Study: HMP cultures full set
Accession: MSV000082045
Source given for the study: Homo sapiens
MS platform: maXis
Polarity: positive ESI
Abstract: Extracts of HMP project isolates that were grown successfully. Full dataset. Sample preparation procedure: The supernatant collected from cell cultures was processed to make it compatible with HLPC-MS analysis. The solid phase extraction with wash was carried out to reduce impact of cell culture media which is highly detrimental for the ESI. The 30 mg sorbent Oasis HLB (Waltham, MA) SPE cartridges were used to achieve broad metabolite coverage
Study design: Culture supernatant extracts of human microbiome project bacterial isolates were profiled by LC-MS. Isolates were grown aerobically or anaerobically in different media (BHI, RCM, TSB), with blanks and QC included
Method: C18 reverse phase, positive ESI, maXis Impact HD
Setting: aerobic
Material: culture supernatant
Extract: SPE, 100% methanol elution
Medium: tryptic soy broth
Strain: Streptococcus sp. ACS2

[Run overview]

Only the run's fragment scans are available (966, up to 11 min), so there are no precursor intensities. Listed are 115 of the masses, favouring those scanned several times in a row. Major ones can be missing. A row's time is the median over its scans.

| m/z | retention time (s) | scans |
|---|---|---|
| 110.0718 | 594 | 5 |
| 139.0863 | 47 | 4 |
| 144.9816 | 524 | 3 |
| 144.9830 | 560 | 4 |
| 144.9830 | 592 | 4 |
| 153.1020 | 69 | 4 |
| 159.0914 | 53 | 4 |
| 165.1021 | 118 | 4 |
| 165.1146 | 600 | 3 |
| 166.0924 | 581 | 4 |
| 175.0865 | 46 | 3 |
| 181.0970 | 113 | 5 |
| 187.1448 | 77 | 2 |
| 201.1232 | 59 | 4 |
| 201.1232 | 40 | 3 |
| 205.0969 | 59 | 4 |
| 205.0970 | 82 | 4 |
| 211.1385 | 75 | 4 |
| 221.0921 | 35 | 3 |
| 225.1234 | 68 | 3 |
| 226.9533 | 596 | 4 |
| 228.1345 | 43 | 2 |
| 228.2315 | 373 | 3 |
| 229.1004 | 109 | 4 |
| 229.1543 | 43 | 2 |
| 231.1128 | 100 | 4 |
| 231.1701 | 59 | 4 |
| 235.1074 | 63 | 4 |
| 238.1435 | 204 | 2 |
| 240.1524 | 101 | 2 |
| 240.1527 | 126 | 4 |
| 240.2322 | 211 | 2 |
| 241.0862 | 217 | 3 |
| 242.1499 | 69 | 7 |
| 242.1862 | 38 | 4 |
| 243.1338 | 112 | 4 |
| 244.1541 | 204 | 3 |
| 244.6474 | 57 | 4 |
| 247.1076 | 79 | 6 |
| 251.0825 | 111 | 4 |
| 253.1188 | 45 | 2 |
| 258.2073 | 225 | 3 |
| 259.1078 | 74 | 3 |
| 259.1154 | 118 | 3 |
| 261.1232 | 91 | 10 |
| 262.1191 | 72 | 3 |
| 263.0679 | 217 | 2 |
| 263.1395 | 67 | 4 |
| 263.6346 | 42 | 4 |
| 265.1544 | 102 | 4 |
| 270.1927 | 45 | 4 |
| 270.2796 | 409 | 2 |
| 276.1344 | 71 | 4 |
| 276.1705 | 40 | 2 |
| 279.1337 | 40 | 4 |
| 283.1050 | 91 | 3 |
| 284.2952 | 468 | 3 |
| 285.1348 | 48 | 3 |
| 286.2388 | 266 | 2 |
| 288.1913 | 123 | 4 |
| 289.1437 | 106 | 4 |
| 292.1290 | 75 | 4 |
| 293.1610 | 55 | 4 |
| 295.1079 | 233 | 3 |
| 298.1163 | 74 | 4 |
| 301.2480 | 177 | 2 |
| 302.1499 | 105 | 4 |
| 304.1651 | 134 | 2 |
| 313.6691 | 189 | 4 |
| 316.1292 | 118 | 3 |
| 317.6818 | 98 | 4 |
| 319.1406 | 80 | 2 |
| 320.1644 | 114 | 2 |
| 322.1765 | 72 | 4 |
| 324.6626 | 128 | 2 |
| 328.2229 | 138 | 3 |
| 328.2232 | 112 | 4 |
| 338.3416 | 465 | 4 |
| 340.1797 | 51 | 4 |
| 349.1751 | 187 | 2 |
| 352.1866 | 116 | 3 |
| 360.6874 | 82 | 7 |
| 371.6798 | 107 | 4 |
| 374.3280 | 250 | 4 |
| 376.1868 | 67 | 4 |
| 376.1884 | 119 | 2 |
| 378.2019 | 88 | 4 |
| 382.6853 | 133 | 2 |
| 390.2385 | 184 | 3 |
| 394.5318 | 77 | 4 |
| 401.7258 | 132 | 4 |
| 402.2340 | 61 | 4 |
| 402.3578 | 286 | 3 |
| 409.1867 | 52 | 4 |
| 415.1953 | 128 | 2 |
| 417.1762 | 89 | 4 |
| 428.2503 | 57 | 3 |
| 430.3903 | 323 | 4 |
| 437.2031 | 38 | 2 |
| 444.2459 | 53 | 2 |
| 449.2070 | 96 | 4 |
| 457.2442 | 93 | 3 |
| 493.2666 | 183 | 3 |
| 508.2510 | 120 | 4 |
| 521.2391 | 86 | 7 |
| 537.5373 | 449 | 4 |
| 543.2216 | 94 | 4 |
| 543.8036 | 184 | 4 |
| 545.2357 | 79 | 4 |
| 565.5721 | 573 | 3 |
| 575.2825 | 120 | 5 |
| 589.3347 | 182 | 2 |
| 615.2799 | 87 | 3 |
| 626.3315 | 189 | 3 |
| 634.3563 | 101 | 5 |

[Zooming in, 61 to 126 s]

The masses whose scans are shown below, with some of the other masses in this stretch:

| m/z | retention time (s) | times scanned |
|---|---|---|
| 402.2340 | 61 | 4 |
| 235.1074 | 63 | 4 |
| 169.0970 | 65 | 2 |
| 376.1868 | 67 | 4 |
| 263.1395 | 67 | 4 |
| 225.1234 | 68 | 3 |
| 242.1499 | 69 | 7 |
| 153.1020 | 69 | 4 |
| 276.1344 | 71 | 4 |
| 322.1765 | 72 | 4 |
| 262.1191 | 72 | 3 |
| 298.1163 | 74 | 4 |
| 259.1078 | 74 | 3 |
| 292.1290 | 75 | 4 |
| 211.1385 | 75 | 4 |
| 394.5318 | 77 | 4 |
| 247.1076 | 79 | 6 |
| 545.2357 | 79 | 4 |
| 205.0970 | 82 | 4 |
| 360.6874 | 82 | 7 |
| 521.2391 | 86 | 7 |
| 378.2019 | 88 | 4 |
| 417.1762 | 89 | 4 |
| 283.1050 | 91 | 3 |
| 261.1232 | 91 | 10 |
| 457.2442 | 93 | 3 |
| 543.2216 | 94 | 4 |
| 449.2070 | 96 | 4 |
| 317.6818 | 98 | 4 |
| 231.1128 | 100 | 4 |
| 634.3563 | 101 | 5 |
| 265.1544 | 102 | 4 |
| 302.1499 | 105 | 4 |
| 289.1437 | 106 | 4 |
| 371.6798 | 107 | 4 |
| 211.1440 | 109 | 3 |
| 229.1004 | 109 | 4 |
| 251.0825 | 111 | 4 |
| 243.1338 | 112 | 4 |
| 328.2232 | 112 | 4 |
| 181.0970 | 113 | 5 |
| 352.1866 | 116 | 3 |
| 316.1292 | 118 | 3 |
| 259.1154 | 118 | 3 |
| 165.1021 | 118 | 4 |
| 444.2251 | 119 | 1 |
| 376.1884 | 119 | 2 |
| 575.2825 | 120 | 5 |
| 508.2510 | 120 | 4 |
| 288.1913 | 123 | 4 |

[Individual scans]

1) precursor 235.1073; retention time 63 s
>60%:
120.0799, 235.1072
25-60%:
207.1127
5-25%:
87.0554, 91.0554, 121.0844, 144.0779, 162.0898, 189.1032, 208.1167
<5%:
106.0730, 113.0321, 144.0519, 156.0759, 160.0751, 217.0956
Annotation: Composition C12H15N2O3+; not identified further. (p = 1.00)

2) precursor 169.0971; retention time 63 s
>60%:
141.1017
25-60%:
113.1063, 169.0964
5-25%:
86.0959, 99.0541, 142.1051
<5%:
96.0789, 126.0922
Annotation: Composition C8H13N2O2+; not identified further. (p = 0.99)

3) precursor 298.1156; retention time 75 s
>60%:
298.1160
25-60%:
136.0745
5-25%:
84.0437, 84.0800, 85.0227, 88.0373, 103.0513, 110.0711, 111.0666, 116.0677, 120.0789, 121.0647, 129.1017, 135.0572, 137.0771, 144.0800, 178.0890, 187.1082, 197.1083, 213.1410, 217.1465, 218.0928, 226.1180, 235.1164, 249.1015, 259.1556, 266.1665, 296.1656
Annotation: Composition C14H17N3NaO3+; not identified further. Another ion of the same compound would help confirm this. (p = 0.95)

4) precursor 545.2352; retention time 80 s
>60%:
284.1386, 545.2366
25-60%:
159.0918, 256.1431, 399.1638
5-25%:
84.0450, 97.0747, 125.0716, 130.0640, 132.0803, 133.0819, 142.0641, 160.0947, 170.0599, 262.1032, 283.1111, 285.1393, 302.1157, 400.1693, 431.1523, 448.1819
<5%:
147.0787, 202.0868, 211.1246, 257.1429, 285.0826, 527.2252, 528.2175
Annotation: Assigned ions: 284.1386 C16H18N3O2+, 256.1431 C15H18N3O+, 159.0918 C10H11N2+. Likely formula C25H32N6O8 ([M+H]+, ion C25H33N6O8+). (p = 0.99). Class: Polypeptides.
Chance of each structure for C25H32N6O8 [M+H]+:
  NC(=O)CCC(NC(=O)C(CC(=O)O)NC(=O)C(Cc1c[nH]c2ccccc12)NC(=O)C1CCCN1)C(=O)O (in silico) (21%)
  not listed (79%)

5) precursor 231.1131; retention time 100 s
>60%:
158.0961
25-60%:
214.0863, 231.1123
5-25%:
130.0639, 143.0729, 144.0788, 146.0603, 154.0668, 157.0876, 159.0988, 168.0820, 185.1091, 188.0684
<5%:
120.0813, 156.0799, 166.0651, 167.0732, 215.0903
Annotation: Assigned product ions: 214.0863 C13H12NO2+, 158.0961 C11H12N+, 156.0799 C11H10N+, 146.0603 C9H8NO+, 130.0639 C9H8N+. C13H14N2O2, seen as [M+H]+. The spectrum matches Tetrahydroharman-3-carboxylic acid, c12ccccc1[nH]c1c2CC(C(=O)O)NC1C (MSI level 2). Regioisomers cannot be ruled out by MS2.

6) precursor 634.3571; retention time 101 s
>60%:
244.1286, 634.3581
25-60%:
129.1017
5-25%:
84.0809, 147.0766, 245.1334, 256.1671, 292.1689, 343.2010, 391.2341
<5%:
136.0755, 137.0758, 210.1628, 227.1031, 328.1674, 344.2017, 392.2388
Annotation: Likely formula C30H47N7O8 ([M+H]+, ion C30H48N7O8+). (p = 0.97).
Chance of each structure for C30H47N7O8 [M+H]+:
  CC(C)C(NC(=O)C(CCCCN)NC(=O)C(N)Cc1ccc(O)cc1)C(=O)N1CCCC1C(=O)NC(CCC(N)=O)C(=O)O (in silico) (21%)
  CC(C)C(NC(=O)C(Cc1ccc(O)cc1)NC(=O)C(N)CCCCN)C(=O)N1CCCC1C(=O)NC(CCC(N)=O)C(=O)O (in silico) (4%)
  not listed (75%)

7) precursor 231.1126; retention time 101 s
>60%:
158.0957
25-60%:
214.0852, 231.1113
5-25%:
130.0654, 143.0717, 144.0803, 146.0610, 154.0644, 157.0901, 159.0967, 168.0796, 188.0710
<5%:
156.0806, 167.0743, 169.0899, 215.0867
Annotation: The precursor loses H3N (ammonia) to 214.0852. Neutral formula C13H14N2O2 ([M+H]+); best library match Tetrahydroharman-3-carboxylic acid, SMILES CC1NC(C(=O)O)Cc2c1[nH]c1ccccc21.

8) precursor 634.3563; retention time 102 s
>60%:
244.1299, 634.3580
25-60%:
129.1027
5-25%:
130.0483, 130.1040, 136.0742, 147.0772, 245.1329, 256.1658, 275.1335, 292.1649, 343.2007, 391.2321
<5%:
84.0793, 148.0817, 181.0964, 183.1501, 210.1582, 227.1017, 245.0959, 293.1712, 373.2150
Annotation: Likely formula C30H47N7O8 ([M+H]+, ion C30H48N7O8+). (p = 0.97). Class: Carboxylic acids and derivatives.
Chance of each structure for C30H47N7O8 [M+H]+:
  CC(C)C(NC(=O)C(CCCCN)NC(=O)C(N)Cc1ccc(O)cc1)C(=O)N1CCCC1C(=O)NC(CCC(N)=O)C(=O)O (in silico) (21%)
  CC(C)C(NC(=O)C(Cc1ccc(O)cc1)NC(=O)C(N)CCCCN)C(=O)N1CCCC1C(=O)NC(CCC(N)=O)C(=O)O (in silico) (4%)
  not listed (75%)

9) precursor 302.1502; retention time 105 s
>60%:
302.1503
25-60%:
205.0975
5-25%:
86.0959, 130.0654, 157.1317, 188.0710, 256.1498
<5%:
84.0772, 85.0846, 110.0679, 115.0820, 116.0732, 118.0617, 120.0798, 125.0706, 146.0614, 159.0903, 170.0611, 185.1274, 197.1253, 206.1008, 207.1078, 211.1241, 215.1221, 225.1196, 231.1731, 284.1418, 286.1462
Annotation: Peaks explained: 205.0975 C11H13N2O2+, 188.0710 C11H10NO2+, 130.0654 C9H8N+, 86.0959 C5H12N+. Likely formula C16H19N3O3 ([M+H]+, ion C16H20N3O3+). (p = 0.94). Class: Carboxylic acids and derivatives.
Chance of each structure for C16H19N3O3 [M+H]+:
  prolyltryptophan, O=C(O)C(Cc1c[nH]c2ccccc12)NC(=O)C1CCCN1 (41%)
  not listed (59%)

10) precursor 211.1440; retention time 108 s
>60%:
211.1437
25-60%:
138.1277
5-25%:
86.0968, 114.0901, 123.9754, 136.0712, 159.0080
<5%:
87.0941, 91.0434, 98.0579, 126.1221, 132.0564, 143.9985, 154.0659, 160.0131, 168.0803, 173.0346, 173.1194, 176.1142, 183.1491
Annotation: [M+H]+ of C11H18N2O2: Cyclo(proline-leucine), CC(C)CC1NC(=O)C2CCCN2C1=O, or an isomer much like it. (p = 0.92).
Chance of each structure for C11H18N2O2 [M+H]+:
  Cyclo(proline-leucine), CC(C)CC1NC(=O)C2CCCN2C1=O (39%)
  CCCCC1NC(=O)C2CCCN2C1=O (4%)
  not listed (57%)

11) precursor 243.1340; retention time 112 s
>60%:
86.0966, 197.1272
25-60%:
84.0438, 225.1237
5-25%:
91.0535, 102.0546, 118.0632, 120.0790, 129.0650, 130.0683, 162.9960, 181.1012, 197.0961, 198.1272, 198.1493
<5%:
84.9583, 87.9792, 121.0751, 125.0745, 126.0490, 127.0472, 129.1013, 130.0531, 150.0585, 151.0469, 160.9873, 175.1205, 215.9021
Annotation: Likely formula C11H18N2O4 ([M+H]+, ion C11H19N2O4+). (p = 0.80).
Chance of each structure for C11H18N2O4 [M+H]+:
  3-(5-butan-2-yl-3,6-dioxopiperazin-2-yl)propanoic acid, CCC(C)C1NC(=O)C(CCC(=O)O)NC1=O (7%)
  PyroglutamylIsoleucine, CCC(C)C(NC(=O)C1CCC(=O)N1)C(=O)O (6%)
  Pyroglutamylleucine, CC(C)CC(NC(=O)C1CCC(=O)N1)C(=O)O (5%)
  not listed (82%)

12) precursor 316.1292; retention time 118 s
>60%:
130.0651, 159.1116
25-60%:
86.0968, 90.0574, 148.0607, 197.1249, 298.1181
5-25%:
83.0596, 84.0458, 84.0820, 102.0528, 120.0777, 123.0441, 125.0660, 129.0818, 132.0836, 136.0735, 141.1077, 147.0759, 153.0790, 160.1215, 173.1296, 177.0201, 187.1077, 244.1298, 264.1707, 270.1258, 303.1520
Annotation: Mass differences fit H2O to 298.1181. Likely formula C16H17N3O4 ([M+H]+, ion C16H18N3O4+). (p = 0.79).
Chance of each structure for C16H17N3O4 [M+H]+:
  PyroGlu-Trp, O=C1CCC(C(=O)NC(Cc2c[nH]c3ccccc23)C(=O)O)N1 (6%)
  Oidioperazine D, C=C1N=C(O)C(Cc2c[nH]c3ccccc23)(OC)N(OC)C1=O (4%)
  not listed (90%)

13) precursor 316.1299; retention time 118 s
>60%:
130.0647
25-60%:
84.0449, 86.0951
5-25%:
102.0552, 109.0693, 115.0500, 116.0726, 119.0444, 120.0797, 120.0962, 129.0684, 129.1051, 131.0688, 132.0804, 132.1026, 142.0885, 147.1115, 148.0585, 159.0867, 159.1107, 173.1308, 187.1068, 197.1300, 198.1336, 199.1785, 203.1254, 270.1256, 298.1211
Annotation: Composition C16H18N3O4+; not identified further. This scan alone may not settle the call.

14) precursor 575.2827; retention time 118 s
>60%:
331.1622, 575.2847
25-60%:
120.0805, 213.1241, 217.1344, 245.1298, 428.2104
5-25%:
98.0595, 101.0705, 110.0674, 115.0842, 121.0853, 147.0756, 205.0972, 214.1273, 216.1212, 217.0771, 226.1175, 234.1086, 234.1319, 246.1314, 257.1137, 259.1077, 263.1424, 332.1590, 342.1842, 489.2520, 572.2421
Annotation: Small ions: 147.0756 C5H11N2O3+, 120.0805 C8H10N+, 101.0705 C4H9N2O+. Possible markers: 120.0805 (phenylalanine immonium).

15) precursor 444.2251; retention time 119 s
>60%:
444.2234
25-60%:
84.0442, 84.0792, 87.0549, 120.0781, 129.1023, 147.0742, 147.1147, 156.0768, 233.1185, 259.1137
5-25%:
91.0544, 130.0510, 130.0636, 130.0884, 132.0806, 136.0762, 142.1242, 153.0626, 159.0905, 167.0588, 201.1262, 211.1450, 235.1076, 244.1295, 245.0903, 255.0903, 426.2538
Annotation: Small ions: 159.0905 C10H11N2+, 132.0806 C9H10N+, 129.1023 C6H13N2O+, 87.0549 C3H7N2O+, 84.0442 C4H6NO+. Possible markers: 159.0905 (tryptophan immonium), 84.0442 (glutamate or glutamine fragment).

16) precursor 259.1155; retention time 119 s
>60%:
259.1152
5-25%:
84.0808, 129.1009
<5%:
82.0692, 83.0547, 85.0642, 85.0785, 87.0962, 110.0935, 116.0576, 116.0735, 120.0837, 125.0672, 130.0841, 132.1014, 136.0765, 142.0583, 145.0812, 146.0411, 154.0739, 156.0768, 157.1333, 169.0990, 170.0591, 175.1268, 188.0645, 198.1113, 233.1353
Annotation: Small ions: 84.0808 C5H10N+. Possible markers: 84.0808 (lysine or pipecolate immonium).

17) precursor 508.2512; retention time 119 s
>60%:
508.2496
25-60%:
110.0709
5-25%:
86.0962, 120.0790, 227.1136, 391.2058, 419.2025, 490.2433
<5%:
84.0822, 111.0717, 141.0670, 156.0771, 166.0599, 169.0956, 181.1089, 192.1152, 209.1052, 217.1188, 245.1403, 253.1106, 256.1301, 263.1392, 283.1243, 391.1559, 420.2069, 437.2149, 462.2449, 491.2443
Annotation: Likely formula C22H33N7O7 ([M+H]+, ion C22H34N7O7+). (p = 0.89). Class: Polypeptides.
Chance of each structure for C22H33N7O7 [M+H]+:
  CCC(C)C(NC(=O)CNC(=O)C1CCC(=O)N1)C(=O)NC(Cc1cnc[nH]1)C(=O)NC(C)C(=O)O (in silico) (21%)
  not listed (79%)

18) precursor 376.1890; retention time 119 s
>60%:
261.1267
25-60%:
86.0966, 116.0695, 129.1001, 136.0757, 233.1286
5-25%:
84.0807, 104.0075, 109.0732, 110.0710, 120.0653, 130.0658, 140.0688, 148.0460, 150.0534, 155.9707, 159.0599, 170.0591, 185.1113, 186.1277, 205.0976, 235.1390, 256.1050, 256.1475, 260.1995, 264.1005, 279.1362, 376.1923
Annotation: Likely formula C16H29N3O5S ([M+H]+, ion C16H30N3O5S+). This scan alone may not settle the call. (p = 0.71)

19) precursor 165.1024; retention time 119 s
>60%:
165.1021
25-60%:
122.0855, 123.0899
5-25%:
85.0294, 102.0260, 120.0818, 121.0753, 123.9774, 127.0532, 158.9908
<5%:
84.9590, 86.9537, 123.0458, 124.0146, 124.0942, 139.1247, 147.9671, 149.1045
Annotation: Mass differences fit CH3NO to 120.0818. Ion formula probably C9H13N2O+. This scan alone may not settle the call.

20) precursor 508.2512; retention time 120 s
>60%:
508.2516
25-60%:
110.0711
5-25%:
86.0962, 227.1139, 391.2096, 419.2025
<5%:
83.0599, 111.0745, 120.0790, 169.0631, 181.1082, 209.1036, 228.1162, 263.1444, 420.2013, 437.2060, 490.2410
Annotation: Likely formula C22H33N7O7 ([M+H]+, ion C22H34N7O7+). (p = 0.92).
Chance of each structure for C22H33N7O7 [M+H]+:
  CCC(C)C(NC(=O)CNC(=O)C1CCC(=O)N1)C(=O)NC(Cc1cnc[nH]1)C(=O)NC(C)C(=O)O (in silico) (21%)
  not listed (79%)

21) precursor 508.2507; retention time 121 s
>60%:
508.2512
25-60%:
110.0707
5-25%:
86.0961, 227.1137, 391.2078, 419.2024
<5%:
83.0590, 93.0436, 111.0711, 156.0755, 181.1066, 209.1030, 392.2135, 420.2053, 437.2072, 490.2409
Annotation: Likely formula C22H33N7O7 ([M+H]+, ion C22H34N7O7+). (p = 0.93).
Chance of each structure for C22H33N7O7 [M+H]+:
  CCC(C)C(NC(=O)CNC(=O)C1CCC(=O)N1)C(=O)NC(Cc1cnc[nH]1)C(=O)NC(C)C(=O)O (in silico) (21%)
  not listed (79%)

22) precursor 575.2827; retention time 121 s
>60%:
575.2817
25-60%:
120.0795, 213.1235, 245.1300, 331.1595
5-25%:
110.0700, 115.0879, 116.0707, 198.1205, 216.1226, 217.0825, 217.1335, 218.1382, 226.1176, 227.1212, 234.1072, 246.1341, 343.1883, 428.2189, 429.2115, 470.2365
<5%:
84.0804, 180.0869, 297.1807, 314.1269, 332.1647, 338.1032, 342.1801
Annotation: Composition C27H39N6O8+; not identified further. (p = 0.91)

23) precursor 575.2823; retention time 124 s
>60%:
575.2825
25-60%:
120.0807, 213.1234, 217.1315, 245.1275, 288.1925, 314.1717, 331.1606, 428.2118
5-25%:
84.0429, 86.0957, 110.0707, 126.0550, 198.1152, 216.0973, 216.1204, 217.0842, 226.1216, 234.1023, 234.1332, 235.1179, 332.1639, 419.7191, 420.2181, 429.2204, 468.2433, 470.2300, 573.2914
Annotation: Likely formula C27H38N6O8 ([M+H]+, ion C27H39N6O8+). (p = 0.80).
Chance of each structure for C27H38N6O8 [M+H]+:
  NC(=O)CCC(NC(=O)C1CCCN1C(=O)C1CCCN1C(=O)C(N)Cc1ccccc1)C(=O)NC(CO)C(=O)O (25%)
  not listed (75%)

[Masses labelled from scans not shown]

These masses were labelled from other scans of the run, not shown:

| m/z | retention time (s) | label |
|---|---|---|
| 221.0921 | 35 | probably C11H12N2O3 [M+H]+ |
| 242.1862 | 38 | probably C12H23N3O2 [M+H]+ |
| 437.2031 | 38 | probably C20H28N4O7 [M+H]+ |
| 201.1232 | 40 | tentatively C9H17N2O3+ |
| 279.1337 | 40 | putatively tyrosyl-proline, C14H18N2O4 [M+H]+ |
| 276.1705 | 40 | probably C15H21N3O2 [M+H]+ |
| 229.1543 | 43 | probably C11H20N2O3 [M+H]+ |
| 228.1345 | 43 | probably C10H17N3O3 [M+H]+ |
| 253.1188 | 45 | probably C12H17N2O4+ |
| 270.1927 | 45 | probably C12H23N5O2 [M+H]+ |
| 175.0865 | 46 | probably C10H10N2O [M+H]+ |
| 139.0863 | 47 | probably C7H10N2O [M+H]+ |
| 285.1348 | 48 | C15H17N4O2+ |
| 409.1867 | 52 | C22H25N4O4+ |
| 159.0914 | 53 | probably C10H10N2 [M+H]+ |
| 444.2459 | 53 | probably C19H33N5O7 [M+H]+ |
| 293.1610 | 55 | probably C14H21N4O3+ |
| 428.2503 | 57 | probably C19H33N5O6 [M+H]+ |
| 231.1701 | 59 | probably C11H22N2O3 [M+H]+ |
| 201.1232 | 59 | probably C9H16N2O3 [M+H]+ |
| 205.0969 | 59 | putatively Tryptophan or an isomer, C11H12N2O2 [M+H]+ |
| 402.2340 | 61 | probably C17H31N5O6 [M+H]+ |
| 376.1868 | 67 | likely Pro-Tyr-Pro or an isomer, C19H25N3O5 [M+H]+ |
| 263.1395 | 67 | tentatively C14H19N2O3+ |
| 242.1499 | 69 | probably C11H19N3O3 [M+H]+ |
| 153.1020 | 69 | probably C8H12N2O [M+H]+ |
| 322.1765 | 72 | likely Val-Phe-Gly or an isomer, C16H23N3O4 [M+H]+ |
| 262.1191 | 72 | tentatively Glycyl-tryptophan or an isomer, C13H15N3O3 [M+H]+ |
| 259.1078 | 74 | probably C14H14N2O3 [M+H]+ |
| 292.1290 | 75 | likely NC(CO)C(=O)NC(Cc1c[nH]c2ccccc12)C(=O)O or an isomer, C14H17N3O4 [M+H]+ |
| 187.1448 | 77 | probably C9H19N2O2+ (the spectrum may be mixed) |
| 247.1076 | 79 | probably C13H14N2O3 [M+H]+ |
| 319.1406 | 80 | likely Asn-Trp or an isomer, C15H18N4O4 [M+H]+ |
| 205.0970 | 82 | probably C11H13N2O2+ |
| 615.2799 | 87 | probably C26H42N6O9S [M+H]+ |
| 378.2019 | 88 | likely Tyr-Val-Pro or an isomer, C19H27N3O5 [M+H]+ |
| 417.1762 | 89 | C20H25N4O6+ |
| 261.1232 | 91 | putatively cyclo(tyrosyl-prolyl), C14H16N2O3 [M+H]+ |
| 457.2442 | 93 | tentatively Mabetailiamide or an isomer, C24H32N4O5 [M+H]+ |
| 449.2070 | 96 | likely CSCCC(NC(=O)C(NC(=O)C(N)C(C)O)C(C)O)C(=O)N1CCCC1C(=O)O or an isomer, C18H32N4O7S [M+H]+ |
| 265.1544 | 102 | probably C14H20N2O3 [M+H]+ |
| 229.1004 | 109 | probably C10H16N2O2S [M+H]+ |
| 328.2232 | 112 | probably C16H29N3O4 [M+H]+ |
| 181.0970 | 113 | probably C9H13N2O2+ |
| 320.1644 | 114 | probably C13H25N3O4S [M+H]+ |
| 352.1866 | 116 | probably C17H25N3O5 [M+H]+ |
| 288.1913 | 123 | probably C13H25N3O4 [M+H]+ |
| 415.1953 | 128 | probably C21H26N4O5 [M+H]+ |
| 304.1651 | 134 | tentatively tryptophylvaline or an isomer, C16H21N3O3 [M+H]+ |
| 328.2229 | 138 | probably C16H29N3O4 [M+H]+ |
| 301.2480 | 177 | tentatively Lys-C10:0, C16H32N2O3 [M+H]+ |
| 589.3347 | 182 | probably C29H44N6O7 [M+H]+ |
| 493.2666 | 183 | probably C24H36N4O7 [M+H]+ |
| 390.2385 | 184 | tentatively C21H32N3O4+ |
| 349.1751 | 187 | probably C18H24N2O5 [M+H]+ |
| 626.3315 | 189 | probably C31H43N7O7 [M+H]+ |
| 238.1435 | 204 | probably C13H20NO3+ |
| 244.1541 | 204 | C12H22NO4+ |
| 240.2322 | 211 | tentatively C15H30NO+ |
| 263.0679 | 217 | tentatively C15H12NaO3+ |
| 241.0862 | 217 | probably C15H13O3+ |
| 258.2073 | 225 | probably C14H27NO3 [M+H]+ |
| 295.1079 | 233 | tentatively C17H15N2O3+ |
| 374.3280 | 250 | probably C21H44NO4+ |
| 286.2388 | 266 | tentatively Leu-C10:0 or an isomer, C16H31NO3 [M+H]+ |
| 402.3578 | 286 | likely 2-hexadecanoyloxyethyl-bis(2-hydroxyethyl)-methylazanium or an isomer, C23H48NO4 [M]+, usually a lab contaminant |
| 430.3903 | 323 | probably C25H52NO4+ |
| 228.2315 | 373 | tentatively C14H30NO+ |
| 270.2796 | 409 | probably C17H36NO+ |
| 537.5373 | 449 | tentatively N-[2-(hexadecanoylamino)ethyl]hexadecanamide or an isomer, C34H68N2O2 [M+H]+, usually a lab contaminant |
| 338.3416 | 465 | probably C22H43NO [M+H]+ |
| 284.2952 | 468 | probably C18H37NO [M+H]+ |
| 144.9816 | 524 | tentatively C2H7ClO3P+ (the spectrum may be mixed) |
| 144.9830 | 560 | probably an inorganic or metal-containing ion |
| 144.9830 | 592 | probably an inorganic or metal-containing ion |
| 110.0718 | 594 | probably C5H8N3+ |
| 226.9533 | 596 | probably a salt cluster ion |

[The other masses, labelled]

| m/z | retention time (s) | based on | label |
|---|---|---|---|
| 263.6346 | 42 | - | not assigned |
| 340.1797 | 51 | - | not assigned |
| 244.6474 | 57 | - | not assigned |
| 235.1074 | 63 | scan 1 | C12H15N2O3+ |
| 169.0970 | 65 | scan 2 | C8H13N2O2+ |
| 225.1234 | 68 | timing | probably [M+H-NH3]+ of the molecule that gives 242.1499 (C11H19N3O3) |
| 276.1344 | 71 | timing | probably [M+NH4]+ of the molecule that gives 259.1078 (C14H14N2O3) |
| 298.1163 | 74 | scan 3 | probably C14H17N3NaO3+ |
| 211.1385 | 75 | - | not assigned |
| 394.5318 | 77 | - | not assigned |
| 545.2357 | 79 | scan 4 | probably C25H32N6O8 [M+H]+ |
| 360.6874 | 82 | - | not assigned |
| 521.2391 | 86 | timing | probably [2M+H]+ of the molecule that gives 261.1232 (putatively cyclo(tyrosyl-prolyl)) |
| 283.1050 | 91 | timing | probably [M+Na]+ of the molecule that gives 261.1232 (putatively cyclo(tyrosyl-prolyl)) |
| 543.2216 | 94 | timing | probably [2M+Na]+ of the molecule that gives 261.1232 (putatively cyclo(tyrosyl-prolyl)) |
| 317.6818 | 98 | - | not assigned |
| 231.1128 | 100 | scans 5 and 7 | putatively Tetrahydroharman-3-carboxylic acid, C13H14N2O2 [M+H]+ |
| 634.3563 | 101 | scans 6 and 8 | probably C30H47N7O8 [M+H]+ |
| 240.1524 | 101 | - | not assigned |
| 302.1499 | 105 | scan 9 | probably C16H19N3O3 [M+H]+ |
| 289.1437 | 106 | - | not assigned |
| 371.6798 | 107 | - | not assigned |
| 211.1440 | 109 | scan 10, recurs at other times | Cyclo(proline-leucine) or an isomer, C11H18N2O2 [M+H]+ (perhaps background, or a peak's tail) |
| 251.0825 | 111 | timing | probably [M+Na]+ of the molecule that gives 229.1004 (C10H16N2O2S) |
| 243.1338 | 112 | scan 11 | probably C11H18N2O4 [M+H]+ |
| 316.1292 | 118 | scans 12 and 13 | probably C16H17N3O4 [M+H]+ |
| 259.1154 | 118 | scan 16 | not assigned |
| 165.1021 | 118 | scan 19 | tentatively C9H13N2O+ |
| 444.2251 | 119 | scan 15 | not assigned |
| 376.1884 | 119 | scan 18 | probably C16H29N3O5S [M+H]+ |
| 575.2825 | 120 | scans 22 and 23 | probably C27H38N6O8 [M+H]+ |
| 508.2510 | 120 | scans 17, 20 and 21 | probably C22H33N7O7 [M+H]+ |
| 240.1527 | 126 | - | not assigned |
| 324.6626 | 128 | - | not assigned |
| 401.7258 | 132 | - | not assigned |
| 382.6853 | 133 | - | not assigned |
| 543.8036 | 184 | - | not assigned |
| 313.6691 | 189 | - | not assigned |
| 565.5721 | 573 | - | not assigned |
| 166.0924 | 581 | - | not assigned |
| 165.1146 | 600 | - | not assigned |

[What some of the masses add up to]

- At 69 s, 2 masses probably come from one molecule, C11H19N3O3: 242.1499 [M+H]+ and 225.1234 [M+H-NH3]+.
- At 74 s, 2 masses probably come from one molecule, C14H14N2O3: 259.1078 [M+H]+ and 276.1344 [M+NH4]+.
- At 91 s, 4 masses probably come from one molecule, putatively cyclo(tyrosyl-prolyl) (C14H16N2O3): 261.1232 [M+H]+, 283.1050 [M+Na]+, 521.2391 [2M+H]+ and 543.2216 [2M+Na]+.
- At 109 s, 2 masses probably come from one molecule, C10H16N2O2S: 229.1004 [M+H]+ and 251.0825 [M+Na]+.